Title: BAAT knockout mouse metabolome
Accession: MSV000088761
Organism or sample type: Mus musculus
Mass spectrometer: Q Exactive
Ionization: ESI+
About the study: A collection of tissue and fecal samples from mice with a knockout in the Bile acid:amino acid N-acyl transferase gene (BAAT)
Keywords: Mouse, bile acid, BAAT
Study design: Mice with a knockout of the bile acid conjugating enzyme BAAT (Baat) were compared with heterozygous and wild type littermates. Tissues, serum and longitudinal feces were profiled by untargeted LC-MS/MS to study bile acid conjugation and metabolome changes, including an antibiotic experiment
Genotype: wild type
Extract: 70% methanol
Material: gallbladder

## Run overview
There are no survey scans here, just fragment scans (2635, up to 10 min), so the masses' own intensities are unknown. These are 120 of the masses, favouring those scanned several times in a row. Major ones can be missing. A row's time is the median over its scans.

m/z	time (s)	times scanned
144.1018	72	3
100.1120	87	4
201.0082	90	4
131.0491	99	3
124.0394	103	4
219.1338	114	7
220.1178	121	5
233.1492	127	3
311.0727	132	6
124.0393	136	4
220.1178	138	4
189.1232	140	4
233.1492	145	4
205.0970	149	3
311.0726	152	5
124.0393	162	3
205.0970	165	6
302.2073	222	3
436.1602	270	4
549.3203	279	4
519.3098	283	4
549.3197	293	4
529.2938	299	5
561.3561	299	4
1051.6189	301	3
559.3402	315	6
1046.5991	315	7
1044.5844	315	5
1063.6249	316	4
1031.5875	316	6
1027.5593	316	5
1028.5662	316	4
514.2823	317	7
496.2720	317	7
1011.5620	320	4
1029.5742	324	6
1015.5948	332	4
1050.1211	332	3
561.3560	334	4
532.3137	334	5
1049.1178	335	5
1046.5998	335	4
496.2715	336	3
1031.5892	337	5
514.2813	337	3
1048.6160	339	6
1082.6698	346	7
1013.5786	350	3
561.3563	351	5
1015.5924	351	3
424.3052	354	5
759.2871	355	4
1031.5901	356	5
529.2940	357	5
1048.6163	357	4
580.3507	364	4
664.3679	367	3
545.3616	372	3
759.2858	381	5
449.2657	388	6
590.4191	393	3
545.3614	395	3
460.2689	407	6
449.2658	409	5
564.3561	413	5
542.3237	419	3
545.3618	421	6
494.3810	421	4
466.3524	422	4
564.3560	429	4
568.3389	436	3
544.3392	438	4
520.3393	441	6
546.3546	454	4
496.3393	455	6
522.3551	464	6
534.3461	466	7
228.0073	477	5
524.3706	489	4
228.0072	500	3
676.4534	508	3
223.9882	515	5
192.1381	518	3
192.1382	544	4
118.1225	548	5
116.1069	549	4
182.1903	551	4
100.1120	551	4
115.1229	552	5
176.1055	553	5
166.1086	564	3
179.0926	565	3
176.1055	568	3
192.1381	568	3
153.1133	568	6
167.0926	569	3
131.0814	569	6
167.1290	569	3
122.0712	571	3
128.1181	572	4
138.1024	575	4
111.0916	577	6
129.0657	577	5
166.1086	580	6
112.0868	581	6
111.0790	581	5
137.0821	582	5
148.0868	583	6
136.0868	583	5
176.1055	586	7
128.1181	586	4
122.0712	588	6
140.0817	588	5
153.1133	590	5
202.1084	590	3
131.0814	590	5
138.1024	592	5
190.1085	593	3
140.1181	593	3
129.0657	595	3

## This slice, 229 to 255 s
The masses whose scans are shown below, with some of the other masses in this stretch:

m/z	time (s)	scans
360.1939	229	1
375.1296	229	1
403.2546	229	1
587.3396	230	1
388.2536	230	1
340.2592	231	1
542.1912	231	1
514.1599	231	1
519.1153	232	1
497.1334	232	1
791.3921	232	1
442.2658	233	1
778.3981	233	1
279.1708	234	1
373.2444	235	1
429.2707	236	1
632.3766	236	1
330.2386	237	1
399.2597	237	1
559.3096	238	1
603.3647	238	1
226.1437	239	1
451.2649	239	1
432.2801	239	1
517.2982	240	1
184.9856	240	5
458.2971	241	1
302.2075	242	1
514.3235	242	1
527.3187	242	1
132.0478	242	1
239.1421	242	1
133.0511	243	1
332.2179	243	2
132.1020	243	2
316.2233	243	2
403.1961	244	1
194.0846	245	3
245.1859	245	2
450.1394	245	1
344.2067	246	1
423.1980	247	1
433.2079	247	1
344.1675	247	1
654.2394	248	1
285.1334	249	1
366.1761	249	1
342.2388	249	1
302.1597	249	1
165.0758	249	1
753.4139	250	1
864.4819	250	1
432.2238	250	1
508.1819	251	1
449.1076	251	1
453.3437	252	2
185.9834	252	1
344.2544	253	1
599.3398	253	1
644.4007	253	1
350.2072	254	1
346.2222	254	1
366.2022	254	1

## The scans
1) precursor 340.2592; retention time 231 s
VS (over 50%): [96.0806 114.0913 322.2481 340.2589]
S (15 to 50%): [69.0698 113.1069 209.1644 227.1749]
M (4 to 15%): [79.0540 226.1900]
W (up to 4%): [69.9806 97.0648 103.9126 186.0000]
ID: [M+H]+ of C18H33N3O3, probably O=C1CCCCCNC(=O)CCCCCNC(=O)CCCCCN1. Likely class: Lactams.
Assigned peaks:
69.0698 = C5H9+
79.0540 = C6H7+
96.0806 = C6H10N+
97.0648 = C6H9O+
113.1069 = C6H13N2+
114.0913 = C6H12NO+
209.1644 = C12H21N2O+
227.1749 = C12H23N2O2+
322.2481 = C18H32N3O2+
340.2589 = C18H34N3O3+ precursor
Ranked candidates for C18H33N3O3 [M+H]+:
O=C1CCCCCNC(=O)CCCCCNC(=O)CCCCCN1 (75%)
other (25%)

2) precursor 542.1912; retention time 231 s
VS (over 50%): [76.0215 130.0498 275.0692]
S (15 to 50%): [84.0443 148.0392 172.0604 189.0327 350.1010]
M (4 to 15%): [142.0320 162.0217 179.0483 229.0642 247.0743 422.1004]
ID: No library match. Formula: undetermined. By mass alone: 172.0604 C7H10NO4+, 130.0498 C5H8NO3+, 84.0443 C4H6NO+. Often a marker: 84.0443 (glutamate or glutamine fragment); isomers are possible.

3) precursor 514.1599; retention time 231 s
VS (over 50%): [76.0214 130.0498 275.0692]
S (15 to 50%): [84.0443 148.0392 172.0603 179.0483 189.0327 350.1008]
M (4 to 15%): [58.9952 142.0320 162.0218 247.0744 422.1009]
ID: Ion formula probably C20H28N5O9S+. Another ion of the same compound would help confirm this.
Assigned peaks:
58.9952 = C2H3S+
76.0214 = C2H6NS+
84.0443 = C4H6NO+
130.0498 = C5H8NO3+
142.0320 = C6H8NOS+
148.0392 = C8H6NO2+
162.0218 = C5H8NO3S+
172.0603 = C7H10NO4+
350.1008 = C12H20N3O7S+
422.1009 = C18H20N3O7S+

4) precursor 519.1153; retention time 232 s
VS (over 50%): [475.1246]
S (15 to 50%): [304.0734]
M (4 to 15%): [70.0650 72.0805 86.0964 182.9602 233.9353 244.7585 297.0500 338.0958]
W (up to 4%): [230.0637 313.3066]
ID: Ion formula probably C20H24N4NaO9S+.
Assigned peaks:
70.0650 = C4H8N+
72.0805 = C4H10N+
86.0964 = C5H12N+
182.9602 = C3H3O7S+
475.1246 = C19H24N4NaO7S+

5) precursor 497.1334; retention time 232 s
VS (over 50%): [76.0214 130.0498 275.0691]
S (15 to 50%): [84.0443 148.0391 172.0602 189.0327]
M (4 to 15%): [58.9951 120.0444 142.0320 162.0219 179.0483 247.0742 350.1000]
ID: C20H25N4O9S+; most likely C20H24N4O9S as [M+H]+. No structure assigned.
Assigned peaks:
58.9951 = C2H3S+
76.0214 = C2H6NS+
84.0443 = C4H6NO+
120.0444 = C7H6NO+
130.0498 = C5H8NO3+
142.0320 = C6H8NOS+
148.0391 = C8H6NO2+
162.0219 = C5H8NO3S+
172.0602 = C7H10NO4+

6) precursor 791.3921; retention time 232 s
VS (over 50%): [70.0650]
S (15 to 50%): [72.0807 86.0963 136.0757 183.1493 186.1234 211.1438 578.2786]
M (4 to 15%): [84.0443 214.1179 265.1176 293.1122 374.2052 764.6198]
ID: C36H55N8O12+; most likely C36H54N8O12 as [M+H]+. No structure assigned. Likely class: Polypeptides.
Assigned peaks:
70.0650 = C4H8N+
72.0807 = C4H10N+
84.0443 = C4H6NO+
86.0963 = C5H12N+
136.0757 = C8H10NO+
183.1493 = C10H19N2O+
186.1234 = C8H16N3O2+
211.1438 = C11H19N2O2+
214.1179 = C9H16N3O3+
265.1176 = C13H17N2O4+
293.1122 = C14H17N2O5+
578.2786 = C22H40N7O11+

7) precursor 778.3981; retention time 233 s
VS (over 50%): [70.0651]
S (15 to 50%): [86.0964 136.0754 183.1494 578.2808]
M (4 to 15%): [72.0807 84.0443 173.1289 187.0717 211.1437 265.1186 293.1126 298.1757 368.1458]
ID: Ion formula probably C36H56N7O12+.
Assigned peaks:
70.0651 = C4H8N+
72.0807 = C4H10N+
84.0443 = C4H6NO+
86.0964 = C5H12N+
136.0754 = C8H10NO+
173.1289 = C8H17N2O2+
183.1494 = C10H19N2O+
211.1437 = C11H19N2O2+
293.1126 = C14H17N2O5+
298.1757 = C14H24N3O4+
578.2808 = C27H40N5O9+

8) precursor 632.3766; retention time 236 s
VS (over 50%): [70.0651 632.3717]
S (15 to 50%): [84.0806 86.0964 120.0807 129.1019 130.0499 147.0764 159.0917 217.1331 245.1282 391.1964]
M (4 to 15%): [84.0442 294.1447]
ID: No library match. Formula: undetermined. By mass alone: 159.0917 C10H11N2+, 147.0764 C5H11N2O3+, 130.0499 C5H8NO3+, 129.1019 C6H13N2O+, 120.0807 C8H10N+, 86.0964 C5H12N+, 84.0806 C5H10N+, 84.0442 C4H6NO+, 70.0651 C4H8N+. Often a marker: 159.0917 (tryptophan immonium), 120.0807 (phenylalanine immonium), 86.0964 (leucine or isoleucine immonium); isomers are possible.

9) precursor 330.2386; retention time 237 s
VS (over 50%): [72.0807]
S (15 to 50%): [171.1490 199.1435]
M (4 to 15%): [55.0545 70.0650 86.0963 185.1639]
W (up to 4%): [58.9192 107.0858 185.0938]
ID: C16H32N3O4+; most likely C16H31N3O4 as [M+H]+. No structure assigned.
Assigned peaks:
55.0545 = C4H7+
70.0650 = C4H8N+
72.0807 = C4H10N+
86.0963 = C5H12N+
171.1490 = C9H19N2O+
185.1639 = C10H21N2O+
199.1435 = C10H19N2O2+
Ranked candidates for C16H31N3O4 [M+H]+:
Val-Val-Leu, CC(C)CC(NC(=O)C(NC(=O)C(N)C(C)C)C(C)C)C(=O)O (29%)
Val-Val-Ile, CCC(C)C(NC(=O)C(NC(=O)C(N)C(C)C)C(C)C)C(=O)O (18%)
other (53%)

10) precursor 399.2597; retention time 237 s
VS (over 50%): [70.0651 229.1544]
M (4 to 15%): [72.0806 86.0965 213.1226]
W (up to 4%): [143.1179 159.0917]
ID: [M+H]+ of C19H34N4O5; a weak lead is CCC(C)C(NC(=O)C1CCCN1C(=O)C(NC(=O)C(C)N)C(C)C)C(=O)O or something close to it.
Assigned peaks:
70.0651 = C4H8N+
72.0806 = C4H10N+
86.0965 = C5H12N+
213.1226 = C10H17N2O3+
229.1544 = C11H21N2O3+
Ranked candidates for C19H34N4O5 [M+H]+:
CCC(C)C(NC(=O)C1CCCN1C(=O)C(NC(=O)C(C)N)C(C)C)C(=O)O (36%)
CC(C)CC(NC(=O)C1CCCN1C(=O)C(NC(=O)C(C)N)C(C)C)C(=O)O (in silico) (3%)
other (61%)

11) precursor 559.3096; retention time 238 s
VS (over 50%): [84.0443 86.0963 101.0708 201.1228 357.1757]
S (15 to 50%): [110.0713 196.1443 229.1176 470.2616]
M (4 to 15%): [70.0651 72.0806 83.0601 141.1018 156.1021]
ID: C24H43N6O9+; most likely C24H42N6O9 as [M+H]+. No structure assigned.
Assigned peaks:
70.0651 = C4H8N+
72.0806 = C4H10N+
83.0601 = C4H7N2+
84.0443 = C4H6NO+
86.0963 = C5H12N+
101.0708 = C4H9N2O+
110.0713 = C5H8N3+
141.1018 = C7H13N2O+
156.1021 = C8H14NO2+
196.1443 = C10H18N3O+
201.1228 = C9H17N2O3+
229.1176 = C10H17N2O4+
357.1757 = C15H25N4O6+
Ranked candidates for C24H42N6O9 [M+H]+:
CC(C)CC(NC(=O)C(N)CC(=O)O)C(=O)NC(CCC(N)=O)C(=O)NC(CC(C)C)C(=O)NC(C)C(=O)O (in silico) (10%)
other (90%)

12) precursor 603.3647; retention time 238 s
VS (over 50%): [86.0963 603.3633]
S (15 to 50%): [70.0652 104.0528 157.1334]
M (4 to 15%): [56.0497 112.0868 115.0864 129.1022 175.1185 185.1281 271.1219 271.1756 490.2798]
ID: C26H51N8O6S+; most likely C26H50N8O6S as [M+H]+. No structure assigned.
Assigned peaks:
56.0497 = C3H6N+
70.0652 = C4H8N+
86.0963 = C5H12N+
104.0528 = C4H10NS+
112.0868 = C5H10N3+
115.0864 = C5H11N2O+
129.1022 = C6H13N2O+
157.1334 = C8H17N2O+
175.1185 = C6H15N4O2+
185.1281 = C9H17N2O2+
271.1756 = C12H23N4O3+
490.2798 = C20H40N7O5S+
603.3633 = C26H51N8O6S+ precursor

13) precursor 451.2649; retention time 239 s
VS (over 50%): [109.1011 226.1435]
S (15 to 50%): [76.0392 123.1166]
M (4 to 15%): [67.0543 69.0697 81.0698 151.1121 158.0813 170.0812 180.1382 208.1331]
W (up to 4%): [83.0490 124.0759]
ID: Ion formula probably C21H35N6O5+. This spectrum alone may not be enough to confirm it.
Assigned peaks:
67.0543 = C5H7+
69.0697 = C5H9+
76.0392 = C2H6NO2+
81.0698 = C6H9+
109.1011 = C8H13+
123.1166 = C9H15+
151.1121 = C10H15O+
158.0813 = C7H12NO3+
170.0812 = C8H12NO3+
180.1382 = C11H18NO+
208.1331 = C12H18NO2+
226.1435 = C12H20NO3+

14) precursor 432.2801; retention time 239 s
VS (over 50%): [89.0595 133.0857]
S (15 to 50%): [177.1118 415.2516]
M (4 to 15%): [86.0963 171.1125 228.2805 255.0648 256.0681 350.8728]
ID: [M+NH4]+ of C18H38O10, probably Nonaethylene glycol, OCCOCCOCCOCCOCCOCCOCCOCCOCCO. Likely class: Organooxygen compounds.
Assigned peaks:
89.0595 = C4H9O2+ (*CCOCCO)
133.0857 = C6H13O3+ (*CCOCCOCCO)
177.1118 = C8H17O4+ (*CCOCCOCCOCCO)
Ranked candidates for C18H38O10 [M+NH4]+:
Nonaethylene glycol, OCCOCCOCCOCCOCCOCCOCCOCCOCCO (86%)
other (14%)

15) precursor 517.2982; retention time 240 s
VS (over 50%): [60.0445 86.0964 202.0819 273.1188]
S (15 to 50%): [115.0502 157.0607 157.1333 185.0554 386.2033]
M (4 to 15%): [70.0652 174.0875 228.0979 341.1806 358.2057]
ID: Ion formula probably C22H41N6O8+.
Assigned peaks:
60.0445 = C2H6NO+
70.0652 = C4H8N+
86.0964 = C5H12N+
115.0502 = C4H7N2O2+
157.0607 = C6H9N2O3+
157.1333 = C8H17N2O+
174.0875 = C6H12N3O3+
185.0554 = C7H9N2O4+
202.0819 = C7H12N3O4+
228.0979 = C9H14N3O4+
273.1188 = C10H17N4O5+
341.1806 = C15H25N4O5+
386.2033 = C16H28N5O6+

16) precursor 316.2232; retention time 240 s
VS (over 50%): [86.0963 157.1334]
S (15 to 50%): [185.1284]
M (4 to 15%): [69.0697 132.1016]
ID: C15H30N3O4+; most likely C15H29N3O4 as [M+H]+. No structure assigned.
Assigned peaks:
69.0697 = C5H9+
86.0963 = C5H12N+
132.1016 = C6H14NO2+
157.1334 = C8H17N2O+
185.1284 = C9H17N2O2+

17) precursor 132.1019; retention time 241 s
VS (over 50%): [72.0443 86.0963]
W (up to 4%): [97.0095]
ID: [M+H]+ of C6H13NO2; a weak lead is Leucine, CC(C)CC(N)C(=O)O or something close to it. Likely class: Carboxylic acids and derivatives.
Assigned peaks:
72.0443 = C3H6NO+
86.0963 = C5H12N+

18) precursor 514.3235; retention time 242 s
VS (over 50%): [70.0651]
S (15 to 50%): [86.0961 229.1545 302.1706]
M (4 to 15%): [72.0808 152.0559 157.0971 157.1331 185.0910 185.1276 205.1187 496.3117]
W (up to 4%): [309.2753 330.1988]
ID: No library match. Tentative formulas, best first: C24H44N5O7+, score 0.35. By mass alone: 157.1331 C8H17N2O+, 157.0971 C7H13N2O2+, 86.0961 C5H12N+, 72.0808 C4H10N+, 70.0651 C4H8N+. Often a marker: 86.0961 (leucine or isoleucine immonium), 70.0651 (proline immonium); isomers are possible.

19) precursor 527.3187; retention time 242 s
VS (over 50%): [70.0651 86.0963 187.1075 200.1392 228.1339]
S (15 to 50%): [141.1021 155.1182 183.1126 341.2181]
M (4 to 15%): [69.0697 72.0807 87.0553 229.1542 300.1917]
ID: C24H43N6O7+; most likely C24H42N6O7 as [M+H]+. No structure assigned. Likely class: Polypeptides.
Assigned peaks:
69.0697 = C5H9+
70.0651 = C4H8N+
72.0807 = C4H10N+
86.0963 = C5H12N+
87.0553 = C3H7N2O+
141.1021 = C7H13N2O+
155.1182 = C8H15N2O+
183.1126 = C9H15N2O2+
187.1075 = C8H15N2O3+
200.1392 = C9H18N3O2+
228.1339 = C10H18N3O3+
229.1542 = C11H21N2O3+
300.1917 = C14H26N3O4+
341.2181 = C16H29N4O4+

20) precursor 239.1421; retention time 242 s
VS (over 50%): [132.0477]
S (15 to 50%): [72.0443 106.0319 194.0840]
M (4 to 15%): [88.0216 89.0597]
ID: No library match. Tentative formulas, best first: C9H23N2O3S+, score 0.21. Neutral losses: C2H7N to 194.0840.

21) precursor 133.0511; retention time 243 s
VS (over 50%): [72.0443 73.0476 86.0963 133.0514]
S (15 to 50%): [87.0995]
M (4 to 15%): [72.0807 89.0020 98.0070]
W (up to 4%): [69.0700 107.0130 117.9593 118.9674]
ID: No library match. Formula: undetermined. By mass alone: 72.0807 C4H10N+, 72.0443 C3H6NO+.

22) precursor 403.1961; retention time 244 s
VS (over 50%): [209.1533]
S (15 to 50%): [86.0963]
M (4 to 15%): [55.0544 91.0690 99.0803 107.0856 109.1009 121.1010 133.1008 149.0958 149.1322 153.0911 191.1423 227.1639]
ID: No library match. Formula: undetermined. Neutral losses: C6H8O6 to 227.1639. By mass alone: 153.0911 C9H13O2+, 149.1322 C11H17+, 149.0958 C10H13O+, 133.1008 C10H13+, 121.1010 C9H13+, 109.1009 C8H13+, 107.0856 C8H11+, 99.0803 C6H11O+, 86.0963 C5H12N+, 55.0544 C4H7+. Often a marker: 86.0963 (leucine or isoleucine immonium); isomers are possible.

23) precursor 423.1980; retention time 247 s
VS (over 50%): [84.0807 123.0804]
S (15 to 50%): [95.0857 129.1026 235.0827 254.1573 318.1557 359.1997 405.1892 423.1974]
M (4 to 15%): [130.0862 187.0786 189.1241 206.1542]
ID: C18H35N2O5S2+; most likely C18H34N2O5S2 as [M+H]+. No structure assigned. Likely class: Carboxylic acids and derivatives.
Assigned peaks:
84.0807 = C5H10N+
95.0857 = C7H11+
123.0804 = C8H11O+
129.1026 = C6H13N2O+
130.0862 = C6H12NO2+
187.0786 = C9H15O2S+
189.1241 = C8H17N2O3+
206.1542 = C13H20NO+
235.0827 = C10H19O2S2+
254.1573 = C14H24NOS+
318.1557 = C15H28NO2S2+
359.1997 = C17H31N2O4S+
423.1974 = C18H35N2O5S2+ precursor

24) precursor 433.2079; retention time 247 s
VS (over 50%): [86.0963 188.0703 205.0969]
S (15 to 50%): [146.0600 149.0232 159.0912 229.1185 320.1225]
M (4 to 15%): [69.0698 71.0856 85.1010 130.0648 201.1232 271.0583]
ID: [M+H]+ of C21H28N4O6; a weak lead is CCC(C)C(N)C(=O)NC(CC(=O)O)C(=O)NC(Cc1c[nH]c2ccccc12)C(=O)O or something close to it. Likely class: Polypeptides.
Assigned peaks:
69.0698 = C5H9+
71.0856 = C5H11+
85.1010 = C6H13+
86.0963 = C5H12N+
130.0648 = C9H8N+
146.0600 = C9H8NO+
149.0232 = C8H5O3+
159.0912 = C10H11N2+
188.0703 = C11H10NO2+
201.1232 = C9H17N2O3+
205.0969 = C11H13N2O2+
229.1185 = C10H17N2O4+
271.0583 = C13H9N3O4+•

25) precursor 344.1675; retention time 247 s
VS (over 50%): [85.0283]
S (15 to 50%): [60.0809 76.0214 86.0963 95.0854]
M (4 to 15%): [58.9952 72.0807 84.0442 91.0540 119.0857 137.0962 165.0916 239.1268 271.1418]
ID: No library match. Tentative formulas, best first: C20H26NO2S+, score 0.77; C14H27NNaO7+, score 0.11. If right, neutral C20H25NO2S, [M+H]+. If C20H26NO2S+: assigned ions: 165.0916 C10H13O2+, 137.0962 C9H13O+, 119.0857 C9H11+, 95.0854 C7H11+, 91.0540 C7H7+, 86.0963 C5H12N+, 85.0283 C4H5O2+, 84.0442 C4H6NO+, 76.0214 C2H6NS+, 72.0807 C4H10N+, 60.0809 C3H10N+, 58.9952 C2H3S+.

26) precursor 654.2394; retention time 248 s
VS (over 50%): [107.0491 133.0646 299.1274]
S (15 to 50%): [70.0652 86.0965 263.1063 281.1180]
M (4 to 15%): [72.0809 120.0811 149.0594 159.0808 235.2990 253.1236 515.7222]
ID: Ion formula probably C30H40NO15+.
Assigned peaks:
107.0491 = C7H7O+
133.0646 = C9H9O+
149.0594 = C9H9O2+
159.0808 = C11H11O+
263.1063 = C18H15O2+
299.1274 = C18H19O4+

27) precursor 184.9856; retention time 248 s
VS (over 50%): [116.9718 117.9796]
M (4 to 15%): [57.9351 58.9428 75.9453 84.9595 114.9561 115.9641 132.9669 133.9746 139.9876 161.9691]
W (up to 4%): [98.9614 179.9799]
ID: Likely inorganic or metal-containing ion.

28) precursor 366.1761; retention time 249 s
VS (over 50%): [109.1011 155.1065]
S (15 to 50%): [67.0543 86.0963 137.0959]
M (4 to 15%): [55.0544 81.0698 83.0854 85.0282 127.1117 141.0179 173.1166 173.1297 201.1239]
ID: C15H28NO9+; most likely C15H24O9 as [M+NH4]+. No structure assigned.
Assigned peaks:
55.0544 = C4H7+
67.0543 = C5H7+
81.0698 = C6H9+
83.0854 = C6H11+
85.0282 = C4H5O2+
109.1011 = C8H13+
127.1117 = C8H15O+
137.0959 = C9H13O+
141.0179 = C6H5O4+
155.1065 = C9H15O2+
173.1166 = C9H17O3+

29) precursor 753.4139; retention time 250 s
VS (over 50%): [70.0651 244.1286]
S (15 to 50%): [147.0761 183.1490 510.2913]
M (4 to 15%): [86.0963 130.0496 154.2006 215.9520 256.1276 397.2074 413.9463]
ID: Ion formula probably C34H57N8O11+.
Assigned peaks:
70.0651 = C4H8N+
86.0963 = C5H12N+
130.0496 = C5H8NO3+
147.0761 = C5H11N2O3+
183.1490 = C10H19N2O+
244.1286 = C10H18N3O4+

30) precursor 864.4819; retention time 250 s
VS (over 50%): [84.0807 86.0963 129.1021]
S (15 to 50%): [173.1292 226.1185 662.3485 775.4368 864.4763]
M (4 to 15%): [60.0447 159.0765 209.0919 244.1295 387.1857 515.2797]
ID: Ion formula probably C40H66N9O12+.
Assigned peaks:
60.0447 = C2H6NO+
84.0807 = C5H10N+
86.0963 = C5H12N+
129.1021 = C6H13N2O+
159.0765 = C6H11N2O3+
173.1292 = C8H17N2O2+
209.0919 = C10H13N2O3+
226.1185 = C10H16N3O3+
515.2797 = C21H43N2O12+
662.3485 = C31H48N7O9+
864.4763 = C40H66N9O12+ precursor

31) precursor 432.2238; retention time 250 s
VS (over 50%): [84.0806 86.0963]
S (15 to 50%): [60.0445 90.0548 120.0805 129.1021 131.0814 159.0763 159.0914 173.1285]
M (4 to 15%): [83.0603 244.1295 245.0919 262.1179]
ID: Ion formula probably C21H30N5O5+.
Assigned peaks:
60.0445 = C2H6NO+
83.0603 = C4H7N2+
84.0806 = C5H10N+
86.0963 = C5H12N+
90.0548 = C3H8NO2+
120.0805 = C8H10N+
129.1021 = C6H13N2O+
131.0814 = C5H11N2O2+
159.0763 = C6H11N2O3+
159.0914 = C10H11N2+
173.1285 = C8H17N2O2+
244.1295 = C10H18N3O4+
245.0919 = C13H13N2O3+
262.1179 = C13H16N3O3+

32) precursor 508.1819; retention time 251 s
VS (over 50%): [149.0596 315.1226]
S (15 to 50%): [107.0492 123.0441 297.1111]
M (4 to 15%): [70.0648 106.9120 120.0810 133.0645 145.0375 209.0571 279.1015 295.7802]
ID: C24H30NO11+; most likely C24H26O11 as [M+NH4]+. No structure assigned. Likely class: Lignan glycosides.
Assigned peaks:
107.0492 = C7H7O+
123.0441 = C7H7O2+
133.0645 = C9H9O+
149.0596 = C9H9O2+
279.1015 = C18H15O3+
297.1111 = C18H17O4+
315.1226 = C18H19O5+

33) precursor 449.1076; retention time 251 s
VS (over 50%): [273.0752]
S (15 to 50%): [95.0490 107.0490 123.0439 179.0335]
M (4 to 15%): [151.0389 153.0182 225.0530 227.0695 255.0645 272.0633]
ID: The ion is C21H21O11+.
Assigned peaks:
95.0490 = C6H7O+
107.0490 = C7H7O+
123.0439 = C7H7O2+
151.0389 = C8H7O3+
153.0182 = C7H5O4+
179.0335 = C9H7O4+
227.0695 = C14H11O3+
255.0645 = C15H11O4+
273.0752 = C15H13O5+

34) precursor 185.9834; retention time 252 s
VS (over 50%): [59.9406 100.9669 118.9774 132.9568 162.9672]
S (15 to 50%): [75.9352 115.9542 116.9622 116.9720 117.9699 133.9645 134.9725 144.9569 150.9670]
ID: Likely inorganic or metal-containing ion.

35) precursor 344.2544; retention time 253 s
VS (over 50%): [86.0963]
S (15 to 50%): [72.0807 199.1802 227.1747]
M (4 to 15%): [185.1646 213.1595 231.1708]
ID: [M+H]+ of C17H33N3O4; a weak lead is Val-Leu-Ile, CCC(C)C(NC(=O)C(CC(C)C)NC(=O)C(N)C(C)C)C(=O)O or something close to it. Likely class: Polypeptides.
Assigned peaks:
72.0807 = C4H10N+
86.0963 = C5H12N+
185.1646 = C10H21N2O+
199.1802 = C11H23N2O+
213.1595 = C11H21N2O2+
227.1747 = C12H23N2O2+
231.1708 = C11H23N2O3+

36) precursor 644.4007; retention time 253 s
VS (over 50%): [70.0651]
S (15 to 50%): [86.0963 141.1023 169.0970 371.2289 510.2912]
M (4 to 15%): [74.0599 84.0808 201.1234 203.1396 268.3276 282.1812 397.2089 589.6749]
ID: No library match. Tentative formulas, best first: C34H54N5O7+, score 0.19. By mass alone: 169.0970 C8H13N2O2+, 141.1023 C7H13N2O+, 86.0963 C5H12N+, 84.0808 C5H10N+, 70.0651 C4H8N+. Often a marker: 86.0963 (leucine or isoleucine immonium), 70.0651 (proline immonium); isomers are possible.

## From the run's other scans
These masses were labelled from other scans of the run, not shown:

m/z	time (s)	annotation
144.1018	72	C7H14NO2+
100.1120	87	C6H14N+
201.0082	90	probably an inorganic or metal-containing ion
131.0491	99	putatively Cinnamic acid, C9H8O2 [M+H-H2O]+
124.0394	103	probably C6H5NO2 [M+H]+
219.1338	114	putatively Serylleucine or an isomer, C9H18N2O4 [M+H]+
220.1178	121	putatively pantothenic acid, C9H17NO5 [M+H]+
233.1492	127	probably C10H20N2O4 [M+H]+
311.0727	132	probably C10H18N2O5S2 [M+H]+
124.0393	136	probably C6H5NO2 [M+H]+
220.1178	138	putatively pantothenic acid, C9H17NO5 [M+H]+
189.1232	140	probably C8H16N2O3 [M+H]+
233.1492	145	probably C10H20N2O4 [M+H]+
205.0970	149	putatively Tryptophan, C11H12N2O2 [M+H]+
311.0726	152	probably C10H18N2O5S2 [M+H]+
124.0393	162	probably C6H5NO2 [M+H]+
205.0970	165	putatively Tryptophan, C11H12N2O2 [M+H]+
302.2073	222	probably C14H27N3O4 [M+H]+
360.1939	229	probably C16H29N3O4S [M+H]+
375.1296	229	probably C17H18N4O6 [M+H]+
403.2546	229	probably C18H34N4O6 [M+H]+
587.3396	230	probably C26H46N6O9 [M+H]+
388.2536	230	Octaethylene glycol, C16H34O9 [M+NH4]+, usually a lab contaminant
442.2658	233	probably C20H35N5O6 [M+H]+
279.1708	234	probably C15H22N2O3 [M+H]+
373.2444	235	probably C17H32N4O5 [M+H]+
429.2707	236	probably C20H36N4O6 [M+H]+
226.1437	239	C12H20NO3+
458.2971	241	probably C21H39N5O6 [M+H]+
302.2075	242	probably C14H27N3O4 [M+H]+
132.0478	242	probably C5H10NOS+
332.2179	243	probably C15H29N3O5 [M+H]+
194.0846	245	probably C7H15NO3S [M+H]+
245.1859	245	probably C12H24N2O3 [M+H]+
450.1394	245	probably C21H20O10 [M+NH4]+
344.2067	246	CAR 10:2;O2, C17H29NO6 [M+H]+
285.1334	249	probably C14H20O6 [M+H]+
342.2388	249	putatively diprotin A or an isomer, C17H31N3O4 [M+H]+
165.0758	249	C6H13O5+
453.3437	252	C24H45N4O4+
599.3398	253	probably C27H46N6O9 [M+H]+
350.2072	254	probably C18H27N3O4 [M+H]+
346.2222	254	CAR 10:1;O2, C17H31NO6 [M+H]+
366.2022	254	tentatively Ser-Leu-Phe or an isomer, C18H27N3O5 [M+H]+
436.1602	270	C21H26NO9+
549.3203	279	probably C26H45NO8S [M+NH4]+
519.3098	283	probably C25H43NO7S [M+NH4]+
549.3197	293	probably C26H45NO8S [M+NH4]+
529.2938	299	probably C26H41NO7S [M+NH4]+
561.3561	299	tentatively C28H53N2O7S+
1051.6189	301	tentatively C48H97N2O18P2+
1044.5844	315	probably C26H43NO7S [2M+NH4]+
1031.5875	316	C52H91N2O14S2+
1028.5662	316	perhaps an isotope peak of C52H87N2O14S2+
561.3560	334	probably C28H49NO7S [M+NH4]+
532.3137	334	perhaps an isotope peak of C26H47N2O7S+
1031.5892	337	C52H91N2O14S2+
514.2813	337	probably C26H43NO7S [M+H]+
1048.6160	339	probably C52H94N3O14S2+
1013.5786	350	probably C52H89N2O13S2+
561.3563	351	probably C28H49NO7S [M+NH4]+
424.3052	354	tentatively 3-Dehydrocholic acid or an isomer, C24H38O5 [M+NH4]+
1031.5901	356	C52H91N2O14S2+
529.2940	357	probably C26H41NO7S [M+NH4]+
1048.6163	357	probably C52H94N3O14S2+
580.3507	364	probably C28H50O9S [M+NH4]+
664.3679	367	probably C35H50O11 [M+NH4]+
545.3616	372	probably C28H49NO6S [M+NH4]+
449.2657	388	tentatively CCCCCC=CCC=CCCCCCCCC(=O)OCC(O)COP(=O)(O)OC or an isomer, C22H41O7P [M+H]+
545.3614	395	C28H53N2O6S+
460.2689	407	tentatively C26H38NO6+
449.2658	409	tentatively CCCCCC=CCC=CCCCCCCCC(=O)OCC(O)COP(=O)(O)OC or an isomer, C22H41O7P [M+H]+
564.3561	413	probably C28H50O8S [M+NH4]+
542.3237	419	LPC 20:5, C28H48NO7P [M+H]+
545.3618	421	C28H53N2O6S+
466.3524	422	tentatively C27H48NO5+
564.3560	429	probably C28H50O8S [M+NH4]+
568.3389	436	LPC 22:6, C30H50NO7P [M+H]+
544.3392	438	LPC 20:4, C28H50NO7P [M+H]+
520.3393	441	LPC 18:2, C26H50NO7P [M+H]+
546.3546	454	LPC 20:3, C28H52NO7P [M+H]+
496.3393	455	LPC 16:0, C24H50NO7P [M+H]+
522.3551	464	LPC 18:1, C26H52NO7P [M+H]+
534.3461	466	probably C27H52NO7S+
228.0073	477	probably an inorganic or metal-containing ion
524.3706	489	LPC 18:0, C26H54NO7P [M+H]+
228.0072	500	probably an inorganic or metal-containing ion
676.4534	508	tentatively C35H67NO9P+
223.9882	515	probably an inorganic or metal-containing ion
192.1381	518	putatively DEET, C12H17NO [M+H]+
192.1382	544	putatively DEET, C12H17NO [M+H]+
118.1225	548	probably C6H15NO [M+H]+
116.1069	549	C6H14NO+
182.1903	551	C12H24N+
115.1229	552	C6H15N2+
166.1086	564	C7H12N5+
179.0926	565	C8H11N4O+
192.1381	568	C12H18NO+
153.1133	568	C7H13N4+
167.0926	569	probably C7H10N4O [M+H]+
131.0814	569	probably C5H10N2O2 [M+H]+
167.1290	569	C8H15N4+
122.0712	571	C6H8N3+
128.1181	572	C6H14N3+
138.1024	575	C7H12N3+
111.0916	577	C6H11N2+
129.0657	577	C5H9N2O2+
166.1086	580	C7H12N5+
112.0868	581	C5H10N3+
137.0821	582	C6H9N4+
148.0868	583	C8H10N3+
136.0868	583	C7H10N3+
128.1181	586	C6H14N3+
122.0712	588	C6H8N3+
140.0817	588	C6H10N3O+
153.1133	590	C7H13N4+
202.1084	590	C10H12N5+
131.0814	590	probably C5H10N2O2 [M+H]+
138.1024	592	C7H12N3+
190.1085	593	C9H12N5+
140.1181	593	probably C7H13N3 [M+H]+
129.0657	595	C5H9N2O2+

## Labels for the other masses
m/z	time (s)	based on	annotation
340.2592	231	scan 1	likely O=C1CCCCCNC(=O)CCCCCNC(=O)CCCCCN1, C18H33N3O3 [M+H]+, usually a lab contaminant
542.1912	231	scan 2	unknown
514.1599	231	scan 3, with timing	probably [M+NH4]+ of the molecule that gives 497.1334 (C20H24N4O9S)
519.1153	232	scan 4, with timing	probably [M+Na]+ of the molecule that gives 497.1334 (C20H24N4O9S)
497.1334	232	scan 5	probably C20H24N4O9S [M+H]+
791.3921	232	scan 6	probably C36H54N8O12 [M+H]+
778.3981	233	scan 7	tentatively C36H56N7O12+
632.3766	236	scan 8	unknown
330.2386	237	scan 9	probably C16H31N3O4 [M+H]+
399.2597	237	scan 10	tentatively CCC(C)C(NC(=O)C1CCCN1C(=O)C(NC(=O)C(C)N)C(C)C)C(=O)O or an isomer, C19H34N4O5 [M+H]+
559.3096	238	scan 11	probably C24H42N6O9 [M+H]+
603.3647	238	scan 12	probably C26H50N8O6S [M+H]+
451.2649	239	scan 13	tentatively C21H35N6O5+
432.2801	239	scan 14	likely Nonaethylene glycol, C18H38O10 [M+NH4]+, usually a lab contaminant
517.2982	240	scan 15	tentatively C22H41N6O8+
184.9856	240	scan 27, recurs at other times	probably an inorganic or metal-containing ion (perhaps background, or a peak's tail)
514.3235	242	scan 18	unknown
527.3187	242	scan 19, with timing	probably C24H42N6O7 [M+H]+, though it may just be [2M+K]+ of the molecule that gives 245.1859 (C12H24N2O3)
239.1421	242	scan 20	unknown
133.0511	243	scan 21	unknown
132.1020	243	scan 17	tentatively Leucine or an isomer, C6H13NO2 [M+H]+
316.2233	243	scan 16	probably C15H29N3O4 [M+H]+
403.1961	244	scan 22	unknown
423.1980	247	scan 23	probably C18H34N2O5S2 [M+H]+
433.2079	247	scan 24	tentatively CCC(C)C(N)C(=O)NC(CC(=O)O)C(=O)NC(Cc1c[nH]c2ccccc12)C(=O)O or an isomer, C21H28N4O6 [M+H]+
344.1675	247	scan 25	unknown
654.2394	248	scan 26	tentatively C30H40NO15+
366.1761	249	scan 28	probably C15H24O9 [M+NH4]+
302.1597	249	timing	probably [M+NH4]+ of the molecule that gives 285.1334 (C14H20O6)
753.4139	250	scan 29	tentatively C34H57N8O11+
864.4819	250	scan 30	tentatively C40H66N9O12+
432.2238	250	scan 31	tentatively C21H30N5O5+
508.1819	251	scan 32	probably C24H26O11 [M+NH4]+
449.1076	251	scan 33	C21H21O11+
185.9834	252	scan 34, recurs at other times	probably an inorganic or metal-containing ion (perhaps background, or a peak's tail)
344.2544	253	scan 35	tentatively Val-Leu-Ile or an isomer, C17H33N3O4 [M+H]+
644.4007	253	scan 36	unknown
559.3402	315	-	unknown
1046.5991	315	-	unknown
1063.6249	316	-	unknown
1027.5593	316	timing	probably [2M+H]+ of the molecule that gives 1044.5844 (C26H43NO7S)
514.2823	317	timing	probably [M+H]+ of the molecule that gives 1044.5844 (C26H43NO7S)
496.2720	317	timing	probably [M+H-H2O]+ of the molecule that gives 1044.5844 (C26H43NO7S)
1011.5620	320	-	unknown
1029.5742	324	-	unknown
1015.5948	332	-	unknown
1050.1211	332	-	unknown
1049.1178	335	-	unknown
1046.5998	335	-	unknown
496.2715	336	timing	probably [M+H-H2O]+ of the molecule that gives 514.2813 (C26H43NO7S)
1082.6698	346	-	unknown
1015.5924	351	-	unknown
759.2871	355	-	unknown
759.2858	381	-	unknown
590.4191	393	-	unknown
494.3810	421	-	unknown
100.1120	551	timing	probably [M+H-H2O]+ of the molecule that gives 118.1225 (C6H15NO)
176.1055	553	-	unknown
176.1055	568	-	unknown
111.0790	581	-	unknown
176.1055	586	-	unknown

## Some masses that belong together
- At 232 s, 3 masses probably come from one molecule, C20H24N4O9S: 497.1334 [M+H]+, 519.1153 [M+Na]+ and 514.1599 [M+NH4]+.
- At 249 s, 2 masses probably come from one molecule, C14H20O6: 285.1334 [M+H]+ and 302.1597 [M+NH4]+.
- At 315 s, 4 masses probably come from one molecule, C26H43NO7S: 1044.5844 [2M+NH4]+, 514.2823 [M+H]+, 496.2720 [M+H-H2O]+ and 1027.5593 [2M+H]+.
- At 337 s, 2 masses probably come from one molecule, C26H43NO7S: 514.2813 [M+H]+ and 496.2715 [M+H-H2O]+.
- At 548 s, 2 masses probably come from one molecule, C6H15NO: 118.1225 [M+H]+ and 100.1120 [M+H-H2O]+.